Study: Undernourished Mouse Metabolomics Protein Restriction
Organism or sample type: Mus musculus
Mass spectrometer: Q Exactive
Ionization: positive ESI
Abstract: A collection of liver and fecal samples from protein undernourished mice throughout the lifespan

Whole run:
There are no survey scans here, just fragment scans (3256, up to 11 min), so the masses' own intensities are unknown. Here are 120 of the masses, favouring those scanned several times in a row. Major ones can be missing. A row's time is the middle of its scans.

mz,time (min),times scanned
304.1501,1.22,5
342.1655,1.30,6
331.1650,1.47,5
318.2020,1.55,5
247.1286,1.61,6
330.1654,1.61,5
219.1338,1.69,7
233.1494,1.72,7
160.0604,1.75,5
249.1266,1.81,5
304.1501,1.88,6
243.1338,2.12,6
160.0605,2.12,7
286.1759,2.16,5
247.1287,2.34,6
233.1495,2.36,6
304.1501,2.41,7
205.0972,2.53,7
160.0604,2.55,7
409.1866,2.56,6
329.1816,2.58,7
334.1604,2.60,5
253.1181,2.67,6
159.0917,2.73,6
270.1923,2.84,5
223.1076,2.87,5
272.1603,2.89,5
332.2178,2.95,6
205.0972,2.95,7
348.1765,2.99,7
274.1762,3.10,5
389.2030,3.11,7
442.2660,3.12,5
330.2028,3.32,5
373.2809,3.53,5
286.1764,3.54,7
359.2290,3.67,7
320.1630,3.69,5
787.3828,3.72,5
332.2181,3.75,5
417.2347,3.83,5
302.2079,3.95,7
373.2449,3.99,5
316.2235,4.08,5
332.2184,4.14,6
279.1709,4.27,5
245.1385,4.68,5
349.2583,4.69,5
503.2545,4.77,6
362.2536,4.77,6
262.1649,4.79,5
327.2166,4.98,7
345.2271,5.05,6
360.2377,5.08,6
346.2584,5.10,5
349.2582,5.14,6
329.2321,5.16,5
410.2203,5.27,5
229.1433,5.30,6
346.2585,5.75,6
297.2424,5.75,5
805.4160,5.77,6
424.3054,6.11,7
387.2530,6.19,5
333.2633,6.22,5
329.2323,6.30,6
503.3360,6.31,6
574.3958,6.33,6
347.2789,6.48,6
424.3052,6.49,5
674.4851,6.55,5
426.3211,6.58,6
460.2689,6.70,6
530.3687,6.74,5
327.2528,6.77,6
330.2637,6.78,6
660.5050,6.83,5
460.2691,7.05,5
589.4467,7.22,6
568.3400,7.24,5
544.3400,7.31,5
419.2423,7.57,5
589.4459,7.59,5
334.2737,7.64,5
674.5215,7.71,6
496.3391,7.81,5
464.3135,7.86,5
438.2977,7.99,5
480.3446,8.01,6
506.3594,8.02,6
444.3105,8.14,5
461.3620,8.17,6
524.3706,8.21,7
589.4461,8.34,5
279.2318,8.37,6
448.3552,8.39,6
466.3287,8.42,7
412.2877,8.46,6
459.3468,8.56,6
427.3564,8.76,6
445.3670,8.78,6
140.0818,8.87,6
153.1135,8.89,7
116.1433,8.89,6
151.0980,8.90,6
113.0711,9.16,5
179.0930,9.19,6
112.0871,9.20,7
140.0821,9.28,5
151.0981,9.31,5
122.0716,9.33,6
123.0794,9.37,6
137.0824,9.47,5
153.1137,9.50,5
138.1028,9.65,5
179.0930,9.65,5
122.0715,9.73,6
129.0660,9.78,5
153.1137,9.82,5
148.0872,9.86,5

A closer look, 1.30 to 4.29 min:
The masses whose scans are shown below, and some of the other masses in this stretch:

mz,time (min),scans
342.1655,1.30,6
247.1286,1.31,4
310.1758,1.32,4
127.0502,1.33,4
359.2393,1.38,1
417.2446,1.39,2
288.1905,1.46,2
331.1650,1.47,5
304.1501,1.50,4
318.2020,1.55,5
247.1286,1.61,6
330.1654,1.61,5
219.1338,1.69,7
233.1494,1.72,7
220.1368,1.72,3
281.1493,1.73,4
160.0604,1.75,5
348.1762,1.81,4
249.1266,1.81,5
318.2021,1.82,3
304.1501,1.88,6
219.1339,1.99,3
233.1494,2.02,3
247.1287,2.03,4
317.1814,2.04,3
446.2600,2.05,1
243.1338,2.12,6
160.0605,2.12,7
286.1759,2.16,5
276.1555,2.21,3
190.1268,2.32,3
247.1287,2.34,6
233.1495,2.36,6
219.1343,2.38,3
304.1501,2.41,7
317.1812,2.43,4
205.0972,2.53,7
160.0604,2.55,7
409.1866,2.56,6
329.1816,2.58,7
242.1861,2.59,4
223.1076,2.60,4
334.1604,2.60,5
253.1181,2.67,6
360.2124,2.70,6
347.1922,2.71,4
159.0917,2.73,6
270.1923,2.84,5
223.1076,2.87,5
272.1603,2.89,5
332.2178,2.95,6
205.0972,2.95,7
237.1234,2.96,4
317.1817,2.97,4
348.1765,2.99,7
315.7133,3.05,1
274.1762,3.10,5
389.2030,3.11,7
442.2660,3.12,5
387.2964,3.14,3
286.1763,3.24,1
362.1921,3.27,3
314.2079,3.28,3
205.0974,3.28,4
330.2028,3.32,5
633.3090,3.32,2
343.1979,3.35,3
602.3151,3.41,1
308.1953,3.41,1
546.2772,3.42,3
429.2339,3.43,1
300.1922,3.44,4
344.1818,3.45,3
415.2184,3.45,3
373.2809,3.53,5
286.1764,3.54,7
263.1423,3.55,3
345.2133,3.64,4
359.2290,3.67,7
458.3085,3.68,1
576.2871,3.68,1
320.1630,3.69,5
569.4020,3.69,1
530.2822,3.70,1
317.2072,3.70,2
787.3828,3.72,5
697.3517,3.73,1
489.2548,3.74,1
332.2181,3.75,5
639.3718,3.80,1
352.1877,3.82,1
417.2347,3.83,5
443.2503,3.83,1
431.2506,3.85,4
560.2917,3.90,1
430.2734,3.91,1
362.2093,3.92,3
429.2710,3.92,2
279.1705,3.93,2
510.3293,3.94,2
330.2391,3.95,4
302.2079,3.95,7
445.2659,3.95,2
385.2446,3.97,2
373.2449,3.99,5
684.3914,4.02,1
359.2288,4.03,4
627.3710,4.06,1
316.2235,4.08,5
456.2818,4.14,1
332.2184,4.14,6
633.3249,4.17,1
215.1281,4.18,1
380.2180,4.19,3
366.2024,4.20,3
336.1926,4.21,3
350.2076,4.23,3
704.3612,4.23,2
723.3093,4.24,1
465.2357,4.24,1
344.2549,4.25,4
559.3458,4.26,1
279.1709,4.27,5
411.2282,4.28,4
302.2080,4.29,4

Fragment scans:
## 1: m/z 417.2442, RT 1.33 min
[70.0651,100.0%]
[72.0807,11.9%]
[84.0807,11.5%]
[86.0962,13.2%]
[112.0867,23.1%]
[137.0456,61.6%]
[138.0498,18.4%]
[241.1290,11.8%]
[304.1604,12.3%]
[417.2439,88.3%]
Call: [M+H]+ of C17H32N6O6; a weak lead is Arg-Glu-Ile, CCC(C)C(NC(=O)C(CCC(=O)O)NC(=O)C(N)CCCN=C(N)N)C(=O)O or something close to it.
Possible structures for C17H32N6O6 [M+H]+ (probability): Arg-Glu-Ile, CCC(C)C(NC(=O)C(CCC(=O)O)NC(=O)C(N)CCCN=C(N)N)C(=O)O 0.17; Arg-Glu-Leu, CC(C)CC(NC(=O)C(CCC(=O)O)NC(=O)C(N)CCCN=C(N)N)C(=O)O 0.11; other 0.72
Peak formulas, by exact mass: 417.2439: C17H33N6O6+ (precursor); 304.1604: C11H22N5O5+; 241.1290: C10H17N4O3+; 137.0456: C5H5N4O+; 112.0867: C5H10N3+; 86.0962: C5H12N+; 84.0807: C5H10N+; 72.0807: C4H10N+; 70.0651: C4H8N+

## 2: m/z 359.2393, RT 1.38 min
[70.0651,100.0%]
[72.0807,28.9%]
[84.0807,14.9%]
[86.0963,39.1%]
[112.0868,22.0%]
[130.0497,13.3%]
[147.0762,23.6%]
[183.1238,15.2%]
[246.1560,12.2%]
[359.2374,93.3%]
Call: By mass alone: 147.0762 C5H11N2O3+, 130.0497 C5H8NO3+, 112.0868 C5H10N3+, 86.0963 C5H12N+, 84.0807 C5H10N+, 72.0807 C4H10N+, 70.0651 C4H8N+. Tentative formulas, best first: C15H31N6O4+, score 0.50. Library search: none. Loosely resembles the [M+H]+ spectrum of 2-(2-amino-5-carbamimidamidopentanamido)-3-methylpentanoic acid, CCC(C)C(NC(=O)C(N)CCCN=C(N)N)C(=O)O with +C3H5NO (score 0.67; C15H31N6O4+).

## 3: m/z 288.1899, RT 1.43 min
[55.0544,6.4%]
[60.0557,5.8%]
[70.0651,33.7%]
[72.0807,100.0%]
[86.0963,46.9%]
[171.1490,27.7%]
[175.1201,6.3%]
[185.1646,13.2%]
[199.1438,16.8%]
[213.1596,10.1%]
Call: By mass alone: 171.1490 C9H19N2O+, 86.0963 C5H12N+, 72.0807 C4H10N+, 70.0651 C4H8N+, 55.0544 C4H7+. Formula: undetermined. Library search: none.

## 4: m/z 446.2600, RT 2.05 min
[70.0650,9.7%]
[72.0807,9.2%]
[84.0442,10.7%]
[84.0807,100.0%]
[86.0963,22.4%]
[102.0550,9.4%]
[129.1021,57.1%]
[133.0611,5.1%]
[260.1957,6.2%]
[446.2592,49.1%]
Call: C19H36N5O7+; most likely C19H35N5O7 as [M+H]+. No structure assigned.
Peak formulas, by exact mass: 446.2592: C19H36N5O7+ (precursor); 260.1957: C12H26N3O3+; 133.0611: C4H9N2O3+; 129.1021: C6H13N2O+; 102.0550: C4H8NO2+; 86.0963: C5H12N+; 84.0807: C5H10N+; 84.0442: C4H6NO+; 72.0807: C4H10N+; 70.0650: C4H8N+

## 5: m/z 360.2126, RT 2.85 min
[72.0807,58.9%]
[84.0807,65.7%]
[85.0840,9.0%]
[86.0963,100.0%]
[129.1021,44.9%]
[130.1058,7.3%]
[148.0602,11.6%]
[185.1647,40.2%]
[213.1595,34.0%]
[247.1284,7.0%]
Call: C16H30N3O6+; most likely C16H29N3O6 as [M+H]+. No structure assigned.
Possible structures for C16H29N3O6 [M+H]+ (probability): Val-Ile-Glu, CCC(C)C(NC(=O)C(N)C(C)C)C(=O)NC(CCC(=O)O)C(=O)O 0.06; Leu-Val-Glu, CC(C)CC(N)C(=O)NC(C(=O)NC(CCC(=O)O)C(=O)O)C(C)C 0.04; Ile-Val-Glu, CCC(C)C(N)C(=O)NC(C(=O)NC(CCC(=O)O)C(=O)O)C(C)C 0.04; other 0.86
Peak formulas, by exact mass: 247.1284: C10H19N2O5+; 213.1595: C11H21N2O2+; 185.1647: C10H21N2O+; 148.0602: C5H10NO4+; 129.1021: C6H13N2O+; 86.0963: C5H12N+; 84.0807: C5H10N+; 72.0807: C4H10N+

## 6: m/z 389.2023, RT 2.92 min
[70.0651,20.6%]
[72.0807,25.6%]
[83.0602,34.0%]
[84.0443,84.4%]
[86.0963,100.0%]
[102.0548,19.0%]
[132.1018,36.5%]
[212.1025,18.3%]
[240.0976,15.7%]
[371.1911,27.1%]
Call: [M+H]+ of C16H28N4O7; a weak lead is Gln-Glu-Leu, CC(C)CC(NC(=O)C(CCC(=O)O)NC(=O)C(N)CCC(N)=O)C(=O)O or something close to it. Class: Carboxylic acids and derivatives.
Possible structures for C16H28N4O7 [M+H]+ (probability): Gln-Glu-Leu, CC(C)CC(NC(=O)C(CCC(=O)O)NC(=O)C(N)CCC(N)=O)C(=O)O 0.34; Gln-Glu-Ile, CCC(C)C(NC(=O)C(CCC(=O)O)NC(=O)C(N)CCC(N)=O)C(=O)O 0.09; Glu-Gln-Leu, CC(C)CC(NC(=O)C(CCC(N)=O)NC(=O)C(N)CCC(=O)O)C(=O)O 0.08; other 0.49
Peak formulas, by exact mass: 371.1911: C16H27N4O6+ loss of H2O; 240.0976: C10H14N3O4+; 212.1025: C9H14N3O3+; 132.1018: C6H14NO2+; 102.0548: C4H8NO2+; 86.0963: C5H12N+; 84.0443: C4H6NO+; 83.0602: C4H7N2+; 72.0807: C4H10N+; 70.0651: C4H8N+

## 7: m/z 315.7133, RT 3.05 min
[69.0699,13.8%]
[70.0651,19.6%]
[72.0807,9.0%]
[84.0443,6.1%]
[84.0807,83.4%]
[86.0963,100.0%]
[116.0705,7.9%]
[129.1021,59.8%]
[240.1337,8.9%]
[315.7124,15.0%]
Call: By mass alone: 86.0963 C5H12N+, 84.0807 C5H10N+, 84.0443 C4H6NO+, 72.0807 C4H10N+, 70.0651 C4H8N+, 69.0699 C5H9+. Formula: undetermined. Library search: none.

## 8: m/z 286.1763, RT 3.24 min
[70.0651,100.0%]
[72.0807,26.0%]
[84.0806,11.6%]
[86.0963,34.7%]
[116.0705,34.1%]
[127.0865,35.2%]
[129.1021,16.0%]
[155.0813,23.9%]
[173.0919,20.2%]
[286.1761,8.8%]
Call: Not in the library, but it fragments like diprotin A (CCC(C)C(N)C(=O)N1CCCC1C(=O)NC(C(=O)O)C(C)CC) offset by -56.0626 = -C4H8. Ion C13H24N3O4+, neutral C13H23N3O4. The formula is firmer than the structure.
Peak formulas, by exact mass: 286.1761: C13H24N3O4+ (precursor); 173.0919: C7H13N2O3+; 155.0813: C7H11N2O2+; 129.1021: C6H13N2O+; 127.0865: C6H11N2O+; 116.0705: C5H10NO2+; 86.0963: C5H12N+; 84.0806: C5H10N+; 72.0807: C4H10N+; 70.0651: C4H8N+

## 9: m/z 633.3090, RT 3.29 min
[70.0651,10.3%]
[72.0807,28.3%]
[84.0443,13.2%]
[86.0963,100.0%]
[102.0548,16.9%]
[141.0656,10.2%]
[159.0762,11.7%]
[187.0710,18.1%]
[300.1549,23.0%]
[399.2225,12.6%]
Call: C26H45N6O12+; most likely C26H44N6O12 as [M+H]+. No structure assigned.
Possible structures for C26H44N6O12 [M+H]+ (probability): CCC(C)C(NC(=O)C(CCC(=O)O)NC(=O)CN)C(=O)NC(C(=O)NC(CCC(=O)O)C(=O)NC(CO)C(=O)O)C(C)C (in silico) 0.15; other 0.85
Peak formulas, by exact mass: 300.1549: C13H22N3O5+; 187.0710: C7H11N2O4+; 159.0762: C6H11N2O3+; 141.0656: C6H9N2O2+; 102.0548: C4H8NO2+; 86.0963: C5H12N+; 84.0443: C4H6NO+; 72.0807: C4H10N+; 70.0651: C4H8N+

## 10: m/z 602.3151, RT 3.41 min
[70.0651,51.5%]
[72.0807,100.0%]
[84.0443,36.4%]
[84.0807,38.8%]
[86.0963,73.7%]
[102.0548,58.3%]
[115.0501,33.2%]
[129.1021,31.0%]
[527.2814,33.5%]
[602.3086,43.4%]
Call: C25H44N7O10+; most likely C25H43N7O10 as [M+H]+. No structure assigned. Class: Polypeptides.
Peak formulas, by exact mass: 602.3086: C25H44N7O10+ (precursor); 527.2814: C23H39N6O8+ loss of C2H5NO2; 129.1021: C6H13N2O+; 115.0501: C4H7N2O2+; 102.0548: C4H8NO2+; 86.0963: C5H12N+; 84.0807: C5H10N+; 84.0443: C4H6NO+; 72.0807: C4H10N+; 70.0651: C4H8N+

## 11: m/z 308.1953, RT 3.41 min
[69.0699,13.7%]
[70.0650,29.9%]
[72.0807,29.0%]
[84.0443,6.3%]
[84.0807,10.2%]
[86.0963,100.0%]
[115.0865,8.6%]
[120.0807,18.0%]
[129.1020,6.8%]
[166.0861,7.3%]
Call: By mass alone: 129.1020 C6H13N2O+, 120.0807 C8H10N+, 115.0865 C5H11N2O+, 86.0963 C5H12N+, 84.0807 C5H10N+, 84.0443 C4H6NO+, 72.0807 C4H10N+, 70.0650 C4H8N+, 69.0699 C5H9+. Formula: undetermined. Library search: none.

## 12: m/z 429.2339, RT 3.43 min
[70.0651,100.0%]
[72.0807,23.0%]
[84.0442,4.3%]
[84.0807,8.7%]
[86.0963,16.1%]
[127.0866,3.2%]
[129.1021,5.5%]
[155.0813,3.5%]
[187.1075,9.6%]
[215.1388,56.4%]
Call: C19H33N4O7+; most likely C19H32N4O7 as [M+H]+. No structure assigned.
Possible structures for C19H32N4O7 [M+H]+ (probability): CC(C)C(N)C(=O)NC(CC(=O)O)C(=O)N1CCCC1C(=O)NC(C(=O)O)C(C)C (in silico) 0.22; other 0.78
Peak formulas, by exact mass: 215.1388: C10H19N2O3+; 187.1075: C8H15N2O3+; 129.1021: C6H13N2O+; 86.0963: C5H12N+; 84.0807: C5H10N+; 84.0442: C4H6NO+; 72.0807: C4H10N+; 70.0651: C4H8N+

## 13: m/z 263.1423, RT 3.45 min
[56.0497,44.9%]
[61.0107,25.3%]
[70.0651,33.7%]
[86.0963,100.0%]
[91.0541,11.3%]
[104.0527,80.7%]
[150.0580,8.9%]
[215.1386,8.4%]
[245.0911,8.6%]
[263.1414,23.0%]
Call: C11H22N2O3S, [M+H]+: Met-Leu or an isomer (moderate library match). CSCCC(N)C(=O)NC(CC(C)C)C(=O)O.
Peak formulas, by exact mass: 263.1414: C11H23N2O3S+ (precursor); 215.1386: C10H19N2O3+ loss of CH4S; 104.0527: C4H10NS+; 86.0963: C5H12N+; 70.0651: C4H8N+; 61.0107: C2H5S+; 56.0497: C3H6N+

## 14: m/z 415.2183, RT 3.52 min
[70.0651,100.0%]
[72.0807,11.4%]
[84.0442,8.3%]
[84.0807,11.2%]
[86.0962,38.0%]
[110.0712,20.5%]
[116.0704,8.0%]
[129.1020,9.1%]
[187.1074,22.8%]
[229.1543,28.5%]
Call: C18H31N4O7+; most likely C18H30N4O7 as [M+H]+. No structure assigned. Class: Polypeptides.
Possible structures for C18H30N4O7 [M+H]+ (probability): CCC(C)C(NC(=O)C(CCC(=O)O)NC(=O)CNC(=O)C1CCCN1)C(=O)O (in silico) 0.10; CC(C)CC(NC(=O)C(CCC(=O)O)NC(=O)CNC(=O)C1CCCN1)C(=O)O (in silico) 0.09; other 0.81
Peak formulas, by exact mass: 229.1543: C11H21N2O3+; 187.1074: C8H15N2O3+; 129.1020: C6H13N2O+; 116.0704: C5H10NO2+; 110.0712: C5H8N3+; 86.0962: C5H12N+; 84.0807: C5H10N+; 84.0442: C4H6NO+; 72.0807: C4H10N+; 70.0651: C4H8N+

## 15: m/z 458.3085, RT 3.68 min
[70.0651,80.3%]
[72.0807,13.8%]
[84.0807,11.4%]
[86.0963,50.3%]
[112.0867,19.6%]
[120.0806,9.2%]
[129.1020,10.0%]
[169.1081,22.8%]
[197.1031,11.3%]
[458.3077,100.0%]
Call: C20H40N7O5+; most likely C20H39N7O5 as [M+H]+. No structure assigned.
Peak formulas, by exact mass: 458.3077: C20H40N7O5+ (precursor); 197.1031: C8H13N4O2+; 169.1081: C7H13N4O+; 129.1020: C6H13N2O+; 120.0806: C8H10N+; 112.0867: C5H10N3+; 86.0963: C5H12N+; 84.0807: C5H10N+; 72.0807: C4H10N+; 70.0651: C4H8N+

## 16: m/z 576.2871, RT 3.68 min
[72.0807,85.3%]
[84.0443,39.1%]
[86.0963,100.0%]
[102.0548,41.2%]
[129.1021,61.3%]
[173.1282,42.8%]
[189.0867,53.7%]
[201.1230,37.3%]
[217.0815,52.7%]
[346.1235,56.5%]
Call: C24H42N5O11+; most likely C24H41N5O11 as [M+H]+. No structure assigned.
Peak formulas, by exact mass: 346.1235: C13H20N3O8+; 217.0815: C8H13N2O5+; 201.1230: C9H17N2O3+; 189.0867: C7H13N2O4+; 173.1282: C8H17N2O2+; 129.1021: C6H13N2O+; 102.0548: C4H8NO2+; 86.0963: C5H12N+; 84.0443: C4H6NO+; 72.0807: C4H10N+

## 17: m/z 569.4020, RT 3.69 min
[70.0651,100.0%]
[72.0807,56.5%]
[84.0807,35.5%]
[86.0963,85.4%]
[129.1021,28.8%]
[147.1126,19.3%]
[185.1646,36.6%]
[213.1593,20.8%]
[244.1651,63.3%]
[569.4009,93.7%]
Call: C28H53N6O6+; most likely C28H52N6O6 as [M+H]+. No structure assigned. Class: Polypeptides.
Peak formulas, by exact mass: 569.4009: C28H53N6O6+ (precursor); 244.1651: C11H22N3O3+; 213.1593: C11H21N2O2+; 185.1646: C10H21N2O+; 147.1126: C6H15N2O2+; 129.1021: C6H13N2O+; 86.0963: C5H12N+; 84.0807: C5H10N+; 72.0807: C4H10N+; 70.0651: C4H8N+

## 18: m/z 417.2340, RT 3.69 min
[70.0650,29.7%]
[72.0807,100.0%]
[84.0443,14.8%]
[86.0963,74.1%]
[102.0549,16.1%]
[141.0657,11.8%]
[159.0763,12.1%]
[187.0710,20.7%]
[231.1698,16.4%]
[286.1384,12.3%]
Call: C18H33N4O7+; most likely C18H32N4O7 as [M+H]+. No structure assigned.
Peak formulas, by exact mass: 286.1384: C12H20N3O5+; 231.1698: C11H23N2O3+; 187.0710: C7H11N2O4+; 159.0763: C6H11N2O3+; 141.0657: C6H9N2O2+; 102.0549: C4H8NO2+; 86.0963: C5H12N+; 84.0443: C4H6NO+; 72.0807: C4H10N+; 70.0650: C4H8N+

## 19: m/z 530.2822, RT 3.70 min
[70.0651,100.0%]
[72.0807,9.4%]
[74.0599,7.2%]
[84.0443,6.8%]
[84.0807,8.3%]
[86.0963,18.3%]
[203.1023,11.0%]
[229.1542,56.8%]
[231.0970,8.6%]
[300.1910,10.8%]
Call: C23H40N5O9+; most likely C23H39N5O9 as [M+H]+. No structure assigned.
Peak formulas, by exact mass: 300.1910: C14H26N3O4+; 231.0970: C9H15N2O5+; 229.1542: C11H21N2O3+; 203.1023: C8H15N2O4+; 86.0963: C5H12N+; 84.0807: C5H10N+; 84.0443: C4H6NO+; 74.0599: C3H8NO+; 72.0807: C4H10N+; 70.0651: C4H8N+

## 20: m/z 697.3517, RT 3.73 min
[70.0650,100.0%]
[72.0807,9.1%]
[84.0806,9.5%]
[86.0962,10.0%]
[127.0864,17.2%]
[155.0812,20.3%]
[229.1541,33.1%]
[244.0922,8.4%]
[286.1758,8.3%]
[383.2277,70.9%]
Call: By mass alone: 155.0812 C7H11N2O2+, 127.0864 C6H11N2O+, 86.0962 C5H12N+, 84.0806 C5H10N+, 72.0807 C4H10N+, 70.0650 C4H8N+. Formula: undetermined. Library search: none.

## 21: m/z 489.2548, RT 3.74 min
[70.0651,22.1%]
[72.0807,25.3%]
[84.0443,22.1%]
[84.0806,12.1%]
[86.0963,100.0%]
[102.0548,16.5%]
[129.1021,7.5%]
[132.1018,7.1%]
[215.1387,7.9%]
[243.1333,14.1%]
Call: C21H37N4O9+; most likely C21H36N4O9 as [M+H]+. No structure assigned.
Peak formulas, by exact mass: 243.1333: C11H19N2O4+; 215.1387: C10H19N2O3+; 132.1018: C6H14NO2+; 129.1021: C6H13N2O+; 102.0548: C4H8NO2+; 86.0963: C5H12N+; 84.0806: C5H10N+; 84.0443: C4H6NO+; 72.0807: C4H10N+; 70.0651: C4H8N+

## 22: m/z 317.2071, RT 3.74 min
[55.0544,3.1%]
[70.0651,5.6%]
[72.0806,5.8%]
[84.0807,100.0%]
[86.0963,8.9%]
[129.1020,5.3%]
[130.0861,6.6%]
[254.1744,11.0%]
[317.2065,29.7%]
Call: C15H29N2O5+; most likely C15H28N2O5 as [M+H]+. No structure assigned.
Possible structures for C15H28N2O5 [M+H]+ (probability): 9-[[(5S)-5-amino-5-carboxypentyl]amino]-9-oxononanoic acid, NC(CCCCNC(=O)CCCCCCCC(=O)O)C(=O)O 0.34; 9-[[(1S)-5-amino-1-carboxypentyl]amino]-9-oxononanoic acid, NCCCCC(NC(=O)CCCCCCCC(=O)O)C(=O)O (in silico) 0.13; other 0.53
Peak formulas, by exact mass: 317.2065: C15H29N2O5+ (precursor); 254.1744: C14H24NO3+ loss of CH5NO2; 130.0861: C6H12NO2+; 129.1020: C6H13N2O+; 86.0963: C5H12N+; 84.0807: C5H10N+; 72.0806: C4H10N+; 70.0651: C4H8N+

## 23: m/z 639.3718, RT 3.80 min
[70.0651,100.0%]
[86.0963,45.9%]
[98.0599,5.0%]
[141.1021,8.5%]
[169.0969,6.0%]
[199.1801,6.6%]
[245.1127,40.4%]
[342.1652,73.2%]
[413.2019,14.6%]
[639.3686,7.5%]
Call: C30H51N6O9+; most likely C30H50N6O9 as [M+H]+. No structure assigned.
Possible structures for C30H50N6O9 [M+H]+ (probability): CCC(C)C(N)C(=O)NC(C(=O)NC(C)C(=O)N1CCCC1C(=O)N1CCCC1C(=O)NC(CCC(=O)O)C(=O)O)C(C)CC (in silico) 0.08; CCC(C)C(N)C(=O)NC(CC(C)C)C(=O)NC(C)C(=O)N1CCCC1C(=O)N1CCCC1C(=O)NC(CCC(=O)O)C(=O)O (in silico) 0.03; other 0.89
Peak formulas, by exact mass: 639.3686: C30H51N6O9+ (precursor); 413.2019: C18H29N4O7+; 342.1652: C15H24N3O6+; 245.1127: C10H17N2O5+; 199.1801: C11H23N2O+; 169.0969: C8H13N2O2+; 141.1021: C7H13N2O+; 98.0599: C5H8NO+; 86.0963: C5H12N+; 70.0651: C4H8N+

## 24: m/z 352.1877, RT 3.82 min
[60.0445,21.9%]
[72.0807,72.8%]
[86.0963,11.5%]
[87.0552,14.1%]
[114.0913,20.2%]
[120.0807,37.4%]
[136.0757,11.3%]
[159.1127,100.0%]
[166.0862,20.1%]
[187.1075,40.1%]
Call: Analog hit: Glu-Val-Phe | CC(C)C(NC(=O)C(N)CCC(=O)O)C(=O)NC(Cc1ccccc1)C(=O)O | [M+H]+ | delta -42.0106 | -C2H2O. Formula C17H25N3O5, [M+H]+. The formula is firmer than the structure.
Peak formulas, by exact mass: 187.1075: C8H15N2O3+; 166.0862: C9H12NO2+; 159.1127: C7H15N2O2+; 136.0757: C8H10NO+; 120.0807: C8H10N+; 114.0913: C6H12NO+; 87.0552: C3H7N2O+; 86.0963: C5H12N+; 72.0807: C4H10N+; 60.0445: C2H6NO+

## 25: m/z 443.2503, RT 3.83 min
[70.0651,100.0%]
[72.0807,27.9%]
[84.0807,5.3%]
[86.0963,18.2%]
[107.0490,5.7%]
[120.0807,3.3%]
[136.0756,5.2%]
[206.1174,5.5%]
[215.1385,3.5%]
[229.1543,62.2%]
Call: C20H35N4O7+; most likely C20H34N4O7 as [M+H]+. No structure assigned.
Possible structures for C20H34N4O7 [M+H]+ (probability): CC(C)CC(NC(=O)C1CCCN1C(=O)C(NC(=O)C(N)CC(=O)O)C(C)C)C(=O)O (in silico) 0.07; CCC(C)C(NC(=O)C1CCCN1C(=O)C(NC(=O)C(N)CC(=O)O)C(C)C)C(=O)O (in silico) 0.04; other 0.89
Peak formulas, by exact mass: 229.1543: C11H21N2O3+; 206.1174: C12H16NO2+; 136.0756: C8H10NO+; 107.0490: C7H7O+; 86.0963: C5H12N+; 84.0807: C5H10N+; 72.0807: C4H10N+; 70.0651: C4H8N+

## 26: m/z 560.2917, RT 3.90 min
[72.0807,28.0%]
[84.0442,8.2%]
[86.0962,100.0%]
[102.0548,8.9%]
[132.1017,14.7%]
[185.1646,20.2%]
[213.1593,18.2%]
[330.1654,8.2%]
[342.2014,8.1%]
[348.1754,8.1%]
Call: C24H42N5O10+; most likely C24H41N5O10 as [M+H]+. No structure assigned.
Peak formulas, by exact mass: 348.1754: C14H26N3O7+; 342.2014: C16H28N3O5+; 330.1654: C14H24N3O6+; 213.1593: C11H21N2O2+; 185.1646: C10H21N2O+; 132.1017: C6H14NO2+; 102.0548: C4H8NO2+; 86.0962: C5H12N+; 84.0442: C4H6NO+; 72.0807: C4H10N+

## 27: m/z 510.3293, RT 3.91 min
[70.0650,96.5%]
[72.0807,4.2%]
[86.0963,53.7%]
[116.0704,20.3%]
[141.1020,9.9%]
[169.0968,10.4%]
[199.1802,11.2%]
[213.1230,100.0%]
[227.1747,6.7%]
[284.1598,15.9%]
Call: C25H44N5O6+; most likely C25H43N5O6 as [M+H]+. No structure assigned.
Possible structures for C25H43N5O6 [M+H]+ (probability): CC(C)CC(N)C(=O)NC(CC(C)C)C(=O)NC(C)C(=O)N1CCCC1C(=O)N1CCCC1C(=O)O (in silico) 0.06; CCC(C)C(N)C(=O)NC(C(=O)NC(C)C(=O)N1CCCC1C(=O)N1CCCC1C(=O)O)C(C)CC (in silico) 0.03; CCC(C)C(NC(=O)C(N)CC(C)C)C(=O)NC(C)C(=O)N1CCCC1C(=O)N1CCCC1C(=O)O (in silico) 0.03; other 0.88
Peak formulas, by exact mass: 284.1598: C13H22N3O4+; 227.1747: C12H23N2O2+; 213.1230: C10H17N2O3+; 199.1802: C11H23N2O+; 169.0968: C8H13N2O2+; 141.1020: C7H13N2O+; 116.0704: C5H10NO2+; 86.0963: C5H12N+; 72.0807: C4H10N+; 70.0650: C4H8N+

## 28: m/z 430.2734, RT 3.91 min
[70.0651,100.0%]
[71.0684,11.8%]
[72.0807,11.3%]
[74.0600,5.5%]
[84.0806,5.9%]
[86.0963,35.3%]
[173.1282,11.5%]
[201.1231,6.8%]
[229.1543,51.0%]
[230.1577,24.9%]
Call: C20H37N4O6+; most likely C20H36N4O6 as [M+H]+. No structure assigned. What was isolated is the M+1 isotope of that ion.

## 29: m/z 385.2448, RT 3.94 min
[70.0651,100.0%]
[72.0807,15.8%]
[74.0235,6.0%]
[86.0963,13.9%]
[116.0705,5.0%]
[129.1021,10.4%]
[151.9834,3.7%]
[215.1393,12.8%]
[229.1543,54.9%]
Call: C18H33N4O5+; most likely C18H32N4O5 as [M+H]+. No structure assigned. Class: Polypeptides.
Possible structures for C18H32N4O5 [M+H]+ (probability): CC(C)CC(NC(=O)C1CCCN1C(=O)CNC(=O)C(N)C(C)C)C(=O)O (in silico) 0.04; CCC(C)C(NC(=O)C1CCCN1C(=O)CNC(=O)C(N)C(C)C)C(=O)O (in silico) 0.04; CCC(C)C(NC(=O)C1CCCN1C(=O)C(NC(=O)CN)C(C)C)C(=O)O (in silico) 0.03; other 0.89
Peak formulas, by exact mass: 229.1543: C11H21N2O3+; 215.1393: C10H19N2O3+; 129.1021: C6H13N2O+; 116.0705: C5H10NO2+; 86.0963: C5H12N+; 74.0235: C2H4NO2+; 72.0807: C4H10N+; 70.0651: C4H8N+

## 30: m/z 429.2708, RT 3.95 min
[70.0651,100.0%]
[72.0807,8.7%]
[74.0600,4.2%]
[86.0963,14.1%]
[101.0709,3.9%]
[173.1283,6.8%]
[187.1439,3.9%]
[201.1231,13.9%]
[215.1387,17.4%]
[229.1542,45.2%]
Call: C20H37N4O6+; most likely C20H36N4O6 as [M+H]+. No structure assigned.
Possible structures for C20H36N4O6 [M+H]+ (probability): CCC(C)C(NC(=O)C1CCCN1C(=O)C(NC(=O)C(N)C(C)O)C(C)C)C(=O)O (in silico) 0.09; CC(C)CC(NC(=O)C1CCCN1C(=O)C(NC(=O)C(N)C(C)O)C(C)C)C(=O)O (in silico) 0.03; other 0.88
Peak formulas, by exact mass: 229.1542: C11H21N2O3+; 215.1387: C10H19N2O3+; 201.1231: C9H17N2O3+; 173.1283: C8H17N2O2+; 86.0963: C5H12N+; 74.0600: C3H8NO+; 72.0807: C4H10N+; 70.0651: C4H8N+

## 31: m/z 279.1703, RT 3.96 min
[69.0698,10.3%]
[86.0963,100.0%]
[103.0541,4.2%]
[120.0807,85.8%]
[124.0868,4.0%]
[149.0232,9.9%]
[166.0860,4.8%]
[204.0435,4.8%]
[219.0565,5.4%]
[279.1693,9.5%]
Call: C15H22N2O3, [M+H]+: H-Leu-Phe-OH or an isomer (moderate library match). C(Cc1ccccc1)(NC(=O)C(N)CC(C)C)C(=O)O.
Peak formulas, by exact mass: 279.1693: C15H23N2O3+ (precursor); 166.0860: C9H12NO2+; 149.0232: C8H5O3+; 120.0807: C8H10N+; 86.0963: C5H12N+; 69.0698: C5H9+

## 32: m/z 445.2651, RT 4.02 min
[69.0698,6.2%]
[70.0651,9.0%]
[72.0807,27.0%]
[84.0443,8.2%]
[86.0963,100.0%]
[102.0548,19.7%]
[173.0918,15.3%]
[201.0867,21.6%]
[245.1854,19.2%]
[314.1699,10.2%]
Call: C20H37N4O7+; most likely C20H36N4O7 as [M+H]+. No structure assigned.
Peak formulas, by exact mass: 314.1699: C14H24N3O5+; 245.1854: C12H25N2O3+; 201.0867: C8H13N2O4+; 173.0918: C7H13N2O3+; 102.0548: C4H8NO2+; 86.0963: C5H12N+; 84.0443: C4H6NO+; 72.0807: C4H10N+; 70.0651: C4H8N+; 69.0698: C5H9+

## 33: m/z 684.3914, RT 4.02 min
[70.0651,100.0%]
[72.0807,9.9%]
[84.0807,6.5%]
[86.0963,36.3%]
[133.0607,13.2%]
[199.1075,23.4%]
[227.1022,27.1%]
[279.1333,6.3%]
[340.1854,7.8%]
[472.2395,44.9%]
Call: C31H54N7O10+; most likely C31H53N7O10 as [M+H]+. No structure assigned.
Peak formulas, by exact mass: 472.2395: C20H34N5O8+; 340.1854: C16H26N3O5+; 279.1333: C14H19N2O4+; 227.1022: C10H15N2O4+; 199.1075: C9H15N2O3+; 133.0607: C4H9N2O3+; 86.0963: C5H12N+; 84.0807: C5H10N+; 72.0807: C4H10N+; 70.0651: C4H8N+

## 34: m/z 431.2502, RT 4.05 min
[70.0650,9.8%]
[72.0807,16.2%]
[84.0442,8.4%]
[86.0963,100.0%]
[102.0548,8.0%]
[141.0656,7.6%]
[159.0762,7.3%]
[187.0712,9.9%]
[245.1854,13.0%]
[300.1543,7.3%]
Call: C19H35N4O7+; most likely C19H34N4O7 as [M+H]+. No structure assigned.
Peak formulas, by exact mass: 300.1543: C13H22N3O5+; 245.1854: C12H25N2O3+; 187.0712: C7H11N2O4+; 159.0762: C6H11N2O3+; 141.0656: C6H9N2O2+; 102.0548: C4H8NO2+; 86.0963: C5H12N+; 84.0442: C4H6NO+; 72.0807: C4H10N+; 70.0650: C4H8N+

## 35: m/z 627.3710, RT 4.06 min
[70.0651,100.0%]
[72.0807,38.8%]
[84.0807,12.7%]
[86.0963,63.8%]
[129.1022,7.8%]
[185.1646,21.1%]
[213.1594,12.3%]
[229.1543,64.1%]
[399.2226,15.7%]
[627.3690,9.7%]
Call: C29H51N6O9+; most likely C29H50N6O9 as [M+H]+. No structure assigned.
Peak formulas, by exact mass: 627.3690: C29H51N6O9+ (precursor); 399.2226: C18H31N4O6+; 229.1543: C11H21N2O3+; 213.1594: C11H21N2O2+; 185.1646: C10H21N2O+; 129.1022: C6H13N2O+; 86.0963: C5H12N+; 84.0807: C5H10N+; 72.0807: C4H10N+; 70.0651: C4H8N+

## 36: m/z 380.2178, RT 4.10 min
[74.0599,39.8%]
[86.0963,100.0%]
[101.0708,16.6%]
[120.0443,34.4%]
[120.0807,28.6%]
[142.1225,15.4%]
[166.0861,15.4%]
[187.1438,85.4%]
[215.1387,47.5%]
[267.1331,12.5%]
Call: C19H30N3O5+; most likely C19H29N3O5 as [M+H]+. No structure assigned. Class: Polypeptides.
Possible structures for C19H29N3O5 [M+H]+ (probability): Thr-Ile-Phe, CCC(C)C(NC(=O)C(N)C(C)O)C(=O)NC(Cc1ccccc1)C(=O)O 0.44; Thr-Leu-Phe, CC(C)CC(NC(=O)C(N)C(C)O)C(=O)NC(Cc1ccccc1)C(=O)O 0.07; other 0.49
Peak formulas, by exact mass: 267.1331: C13H19N2O4+; 215.1387: C10H19N2O3+; 187.1438: C9H19N2O2+; 166.0861: C9H12NO2+; 142.1225: C8H16NO+; 120.0807: C8H10N+; 120.0443: C7H6NO+; 101.0708: C4H9N2O+; 86.0963: C5H12N+; 74.0599: C3H8NO+

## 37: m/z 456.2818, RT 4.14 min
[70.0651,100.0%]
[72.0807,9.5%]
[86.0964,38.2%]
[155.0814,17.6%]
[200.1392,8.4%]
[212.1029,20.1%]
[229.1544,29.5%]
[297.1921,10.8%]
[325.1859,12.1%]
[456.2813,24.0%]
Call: C21H38N5O6+; most likely C21H37N5O6 as [M+H]+. No structure assigned. Class: Polypeptides.
Peak formulas, by exact mass: 456.2813: C21H38N5O6+ (precursor); 325.1859: C15H25N4O4+; 297.1921: C14H25N4O3+; 229.1544: C11H21N2O3+; 212.1029: C9H14N3O3+; 200.1392: C9H18N3O2+; 155.0814: C7H11N2O2+; 86.0964: C5H12N+; 72.0807: C4H10N+; 70.0651: C4H8N+

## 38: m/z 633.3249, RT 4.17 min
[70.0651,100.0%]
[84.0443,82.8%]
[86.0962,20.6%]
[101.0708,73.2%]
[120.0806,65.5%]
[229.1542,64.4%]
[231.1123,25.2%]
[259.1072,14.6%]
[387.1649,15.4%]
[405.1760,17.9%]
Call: C30H45N6O9+; most likely C30H44N6O9 as [M+H]+. No structure assigned.
Peak formulas, by exact mass: 405.1760: C19H25N4O6+; 259.1072: C14H15N2O3+; 231.1123: C13H15N2O2+; 229.1542: C11H21N2O3+; 120.0806: C8H10N+; 101.0708: C4H9N2O+; 86.0962: C5H12N+; 84.0443: C4H6NO+; 70.0651: C4H8N+

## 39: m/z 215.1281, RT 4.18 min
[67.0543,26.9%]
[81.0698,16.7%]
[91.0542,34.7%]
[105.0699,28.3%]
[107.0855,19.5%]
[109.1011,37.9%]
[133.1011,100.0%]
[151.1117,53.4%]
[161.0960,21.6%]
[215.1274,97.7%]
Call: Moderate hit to 2-Undecenedioic acid, O=C(O)C=CCCCCCCCC(=O)O; C11H18O4 as [M+H]+. The formula is firmer than the structure.
Peak formulas, by exact mass: 215.1274: C11H19O4+ (precursor); 151.1117: C10H15O+ loss of CH2O2 + H2O; 133.1011: C10H13+; 109.1011: C8H13+; 107.0855: C8H11+; 105.0699: C8H9+; 91.0542: C7H7+; 81.0698: C6H9+

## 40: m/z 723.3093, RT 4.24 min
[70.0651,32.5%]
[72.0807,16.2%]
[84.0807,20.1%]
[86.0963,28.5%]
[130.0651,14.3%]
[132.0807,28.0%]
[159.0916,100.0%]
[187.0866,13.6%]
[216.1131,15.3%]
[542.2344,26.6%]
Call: C34H43N8O10+; most likely C34H42N8O10 as [M+H]+. No structure assigned.
Possible structures for C34H42N8O10 [M+H]+ (probability): CC(=O)NC(C)C(=O)NCC(=O)NC(Cc1c[nH]c2ccccc12)C(=O)NC(CC(N)=O)C(=O)NC(C)C(=O)NC(Cc1ccc(O)cc1)C(=O)O (in silico) 0.15; other 0.85
Peak formulas, by exact mass: 542.2344: C25H32N7O7+; 216.1131: C12H14N3O+; 187.0866: C11H11N2O+; 159.0916: C10H11N2+; 132.0807: C9H10N+; 130.0651: C9H8N+; 86.0963: C5H12N+; 84.0807: C5H10N+; 72.0807: C4H10N+; 70.0651: C4H8N+

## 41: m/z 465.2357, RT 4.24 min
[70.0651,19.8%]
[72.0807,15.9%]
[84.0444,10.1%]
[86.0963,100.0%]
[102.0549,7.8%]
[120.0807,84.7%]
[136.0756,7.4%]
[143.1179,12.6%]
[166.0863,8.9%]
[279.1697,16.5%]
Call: C22H33N4O7+; most likely C22H32N4O7 as [M+H]+. No structure assigned. Class: Polypeptides.
Peak formulas, by exact mass: 279.1697: C15H23N2O3+; 166.0863: C9H12NO2+; 143.1179: C7H15N2O+; 136.0756: C8H10NO+; 120.0807: C8H10N+; 102.0549: C4H8NO2+; 86.0963: C5H12N+; 84.0444: C4H6NO+; 72.0807: C4H10N+; 70.0651: C4H8N+

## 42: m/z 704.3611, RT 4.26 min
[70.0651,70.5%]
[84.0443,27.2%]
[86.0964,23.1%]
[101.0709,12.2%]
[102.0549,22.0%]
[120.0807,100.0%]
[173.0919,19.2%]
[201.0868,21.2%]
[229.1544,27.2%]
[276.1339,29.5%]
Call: C33H50N7O10+; most likely C33H49N7O10 as [M+H]+. No structure assigned.
Peak formulas, by exact mass: 276.1339: C14H18N3O3+; 229.1544: C11H21N2O3+; 201.0868: C8H13N2O4+; 173.0919: C7H13N2O3+; 120.0807: C8H10N+; 102.0549: C4H8NO2+; 101.0709: C4H9N2O+; 86.0964: C5H12N+; 84.0443: C4H6NO+; 70.0651: C4H8N+

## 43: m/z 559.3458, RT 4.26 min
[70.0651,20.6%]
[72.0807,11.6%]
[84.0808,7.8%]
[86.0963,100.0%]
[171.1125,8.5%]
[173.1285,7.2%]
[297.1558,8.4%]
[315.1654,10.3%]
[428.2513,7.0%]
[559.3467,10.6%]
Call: C25H47N6O8+; most likely C25H46N6O8 as [M+H]+. No structure assigned.
Peak formulas, by exact mass: 559.3467: C25H47N6O8+ (precursor); 315.1654: C13H23N4O5+; 297.1558: C13H21N4O4+; 173.1285: C8H17N2O2+; 171.1125: C8H15N2O2+; 86.0963: C5H12N+; 84.0808: C5H10N+; 72.0807: C4H10N+; 70.0651: C4H8N+

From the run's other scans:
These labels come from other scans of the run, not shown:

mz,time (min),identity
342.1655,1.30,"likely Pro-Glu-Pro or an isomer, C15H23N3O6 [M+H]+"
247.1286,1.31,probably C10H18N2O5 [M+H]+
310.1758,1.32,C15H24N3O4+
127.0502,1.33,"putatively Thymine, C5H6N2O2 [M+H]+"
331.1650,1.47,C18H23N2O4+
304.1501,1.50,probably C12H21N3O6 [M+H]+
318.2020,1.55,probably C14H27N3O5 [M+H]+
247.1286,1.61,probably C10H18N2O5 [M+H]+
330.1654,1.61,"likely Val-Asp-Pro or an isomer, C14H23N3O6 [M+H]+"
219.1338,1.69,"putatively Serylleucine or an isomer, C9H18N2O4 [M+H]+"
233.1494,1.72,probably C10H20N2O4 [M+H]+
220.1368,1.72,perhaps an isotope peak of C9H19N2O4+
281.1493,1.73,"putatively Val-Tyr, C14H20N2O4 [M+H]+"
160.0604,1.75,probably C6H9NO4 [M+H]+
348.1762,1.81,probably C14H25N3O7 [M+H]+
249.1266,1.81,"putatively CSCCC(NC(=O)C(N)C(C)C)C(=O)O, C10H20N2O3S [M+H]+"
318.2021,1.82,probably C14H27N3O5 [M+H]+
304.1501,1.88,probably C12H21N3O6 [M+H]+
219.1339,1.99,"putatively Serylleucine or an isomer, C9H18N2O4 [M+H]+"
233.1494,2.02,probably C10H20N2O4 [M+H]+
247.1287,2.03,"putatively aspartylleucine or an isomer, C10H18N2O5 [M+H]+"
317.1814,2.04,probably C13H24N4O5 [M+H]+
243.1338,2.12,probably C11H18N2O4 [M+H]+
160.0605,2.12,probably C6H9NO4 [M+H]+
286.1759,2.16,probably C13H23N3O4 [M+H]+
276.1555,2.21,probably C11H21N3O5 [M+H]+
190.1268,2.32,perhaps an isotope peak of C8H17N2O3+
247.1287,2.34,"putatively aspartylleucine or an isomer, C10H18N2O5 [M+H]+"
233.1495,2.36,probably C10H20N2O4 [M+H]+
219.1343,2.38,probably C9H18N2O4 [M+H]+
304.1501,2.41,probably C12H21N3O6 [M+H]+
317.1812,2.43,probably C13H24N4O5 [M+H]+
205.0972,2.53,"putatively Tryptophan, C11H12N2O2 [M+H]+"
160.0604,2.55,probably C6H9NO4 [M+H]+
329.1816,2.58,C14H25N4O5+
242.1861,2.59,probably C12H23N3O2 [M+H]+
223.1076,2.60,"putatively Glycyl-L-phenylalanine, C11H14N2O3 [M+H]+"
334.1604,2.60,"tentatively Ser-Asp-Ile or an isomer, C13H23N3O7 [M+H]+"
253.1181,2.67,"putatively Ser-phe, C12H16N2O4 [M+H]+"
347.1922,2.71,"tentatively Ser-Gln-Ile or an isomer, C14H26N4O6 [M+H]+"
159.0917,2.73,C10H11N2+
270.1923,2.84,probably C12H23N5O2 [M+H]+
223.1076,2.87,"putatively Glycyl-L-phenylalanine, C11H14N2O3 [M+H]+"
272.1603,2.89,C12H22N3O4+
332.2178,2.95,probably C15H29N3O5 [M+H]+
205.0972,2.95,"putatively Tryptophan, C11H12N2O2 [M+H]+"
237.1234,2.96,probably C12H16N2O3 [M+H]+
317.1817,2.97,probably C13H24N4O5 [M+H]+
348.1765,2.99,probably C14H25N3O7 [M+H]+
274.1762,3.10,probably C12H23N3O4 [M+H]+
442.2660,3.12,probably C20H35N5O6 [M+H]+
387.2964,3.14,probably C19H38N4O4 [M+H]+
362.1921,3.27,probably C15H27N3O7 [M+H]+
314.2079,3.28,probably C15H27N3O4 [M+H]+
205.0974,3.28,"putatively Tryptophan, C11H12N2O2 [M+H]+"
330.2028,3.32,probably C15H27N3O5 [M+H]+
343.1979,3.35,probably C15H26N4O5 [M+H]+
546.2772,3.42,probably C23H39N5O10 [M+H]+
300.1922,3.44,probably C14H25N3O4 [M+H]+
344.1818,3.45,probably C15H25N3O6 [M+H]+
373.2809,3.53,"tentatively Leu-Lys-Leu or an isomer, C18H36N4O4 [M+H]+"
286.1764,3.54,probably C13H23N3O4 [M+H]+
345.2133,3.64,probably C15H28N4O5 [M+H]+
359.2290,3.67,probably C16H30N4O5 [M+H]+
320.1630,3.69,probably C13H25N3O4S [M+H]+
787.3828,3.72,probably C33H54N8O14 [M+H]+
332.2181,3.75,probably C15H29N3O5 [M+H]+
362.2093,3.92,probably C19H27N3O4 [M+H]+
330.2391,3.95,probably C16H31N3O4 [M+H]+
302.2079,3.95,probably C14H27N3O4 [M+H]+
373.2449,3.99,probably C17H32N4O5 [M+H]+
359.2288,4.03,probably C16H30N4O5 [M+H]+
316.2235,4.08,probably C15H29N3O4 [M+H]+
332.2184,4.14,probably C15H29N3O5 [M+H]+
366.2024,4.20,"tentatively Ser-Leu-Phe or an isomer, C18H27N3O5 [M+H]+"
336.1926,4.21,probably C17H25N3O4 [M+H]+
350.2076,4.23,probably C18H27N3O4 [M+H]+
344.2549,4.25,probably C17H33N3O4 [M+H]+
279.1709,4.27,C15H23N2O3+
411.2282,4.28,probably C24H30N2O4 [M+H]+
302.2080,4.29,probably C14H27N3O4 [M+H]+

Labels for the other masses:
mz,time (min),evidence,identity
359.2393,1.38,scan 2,unassigned
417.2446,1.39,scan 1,"tentatively Arg-Glu-Ile or an isomer, C17H32N6O6 [M+H]+"
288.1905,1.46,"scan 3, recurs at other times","unassigned (perhaps background, or a peak's tail)"
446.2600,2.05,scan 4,probably C19H35N5O7 [M+H]+
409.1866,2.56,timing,probably [2M+H]+ of the molecule that gives 205.0972 (putatively Tryptophan)
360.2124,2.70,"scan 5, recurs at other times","probably C16H29N3O6 [M+H]+ (perhaps background, or a peak's tail)"
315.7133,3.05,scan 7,unassigned
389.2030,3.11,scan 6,"tentatively Gln-Glu-Leu or an isomer, C16H28N4O7 [M+H]+"
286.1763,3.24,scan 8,C13H24N3O4+
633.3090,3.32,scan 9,probably C26H44N6O12 [M+H]+
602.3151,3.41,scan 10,probably C25H43N7O10 [M+H]+
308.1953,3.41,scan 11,unassigned
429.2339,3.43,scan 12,probably C19H32N4O7 [M+H]+
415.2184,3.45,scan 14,probably C18H30N4O7 [M+H]+
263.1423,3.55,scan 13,"tentatively Met-Leu or an isomer, C11H22N2O3S [M+H]+"
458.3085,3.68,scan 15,probably C20H39N7O5 [M+H]+
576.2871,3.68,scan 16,probably C24H41N5O11 [M+H]+
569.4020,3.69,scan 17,probably C28H52N6O6 [M+H]+
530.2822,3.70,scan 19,probably C23H39N5O9 [M+H]+
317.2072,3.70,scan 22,probably C15H28N2O5 [M+H]+
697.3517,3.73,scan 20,unassigned
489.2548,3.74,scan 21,probably C21H36N4O9 [M+H]+
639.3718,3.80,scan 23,probably C30H50N6O9 [M+H]+
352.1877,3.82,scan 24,probably C17H25N3O5 [M+H]+
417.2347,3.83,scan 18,probably C18H32N4O7 [M+H]+
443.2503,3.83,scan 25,probably C20H34N4O7 [M+H]+
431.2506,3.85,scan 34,probably C19H34N4O7 [M+H]+
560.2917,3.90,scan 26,probably C24H41N5O10 [M+H]+
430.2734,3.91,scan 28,perhaps an isotope peak of C20H37N4O6+
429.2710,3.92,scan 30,probably C20H36N4O6 [M+H]+
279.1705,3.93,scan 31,"tentatively H-Leu-Phe-OH or an isomer, C15H22N2O3 [M+H]+"
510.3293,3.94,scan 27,probably C25H43N5O6 [M+H]+
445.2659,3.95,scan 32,probably C20H36N4O7 [M+H]+
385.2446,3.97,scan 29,probably C18H32N4O5 [M+H]+
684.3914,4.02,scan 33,probably C31H53N7O10 [M+H]+
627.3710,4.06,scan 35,probably C29H50N6O9 [M+H]+
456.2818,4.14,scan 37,probably C21H37N5O6 [M+H]+
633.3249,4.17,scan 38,probably C30H44N6O9 [M+H]+
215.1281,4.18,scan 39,"tentatively 2-Undecenedioic acid or an isomer, C11H18O4 [M+H]+"
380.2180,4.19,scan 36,probably C19H29N3O5 [M+H]+
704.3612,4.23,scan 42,probably C33H49N7O10 [M+H]+
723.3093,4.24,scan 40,probably C34H42N8O10 [M+H]+
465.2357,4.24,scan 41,probably C22H32N4O7 [M+H]+
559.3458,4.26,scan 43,probably C25H46N6O8 [M+H]+

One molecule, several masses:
- At 2.53 min, 2 masses probably come from one molecule, putatively Tryptophan (C11H12N2O2): 205.0972 [M+H]+ and 409.1866 [2M+H]+.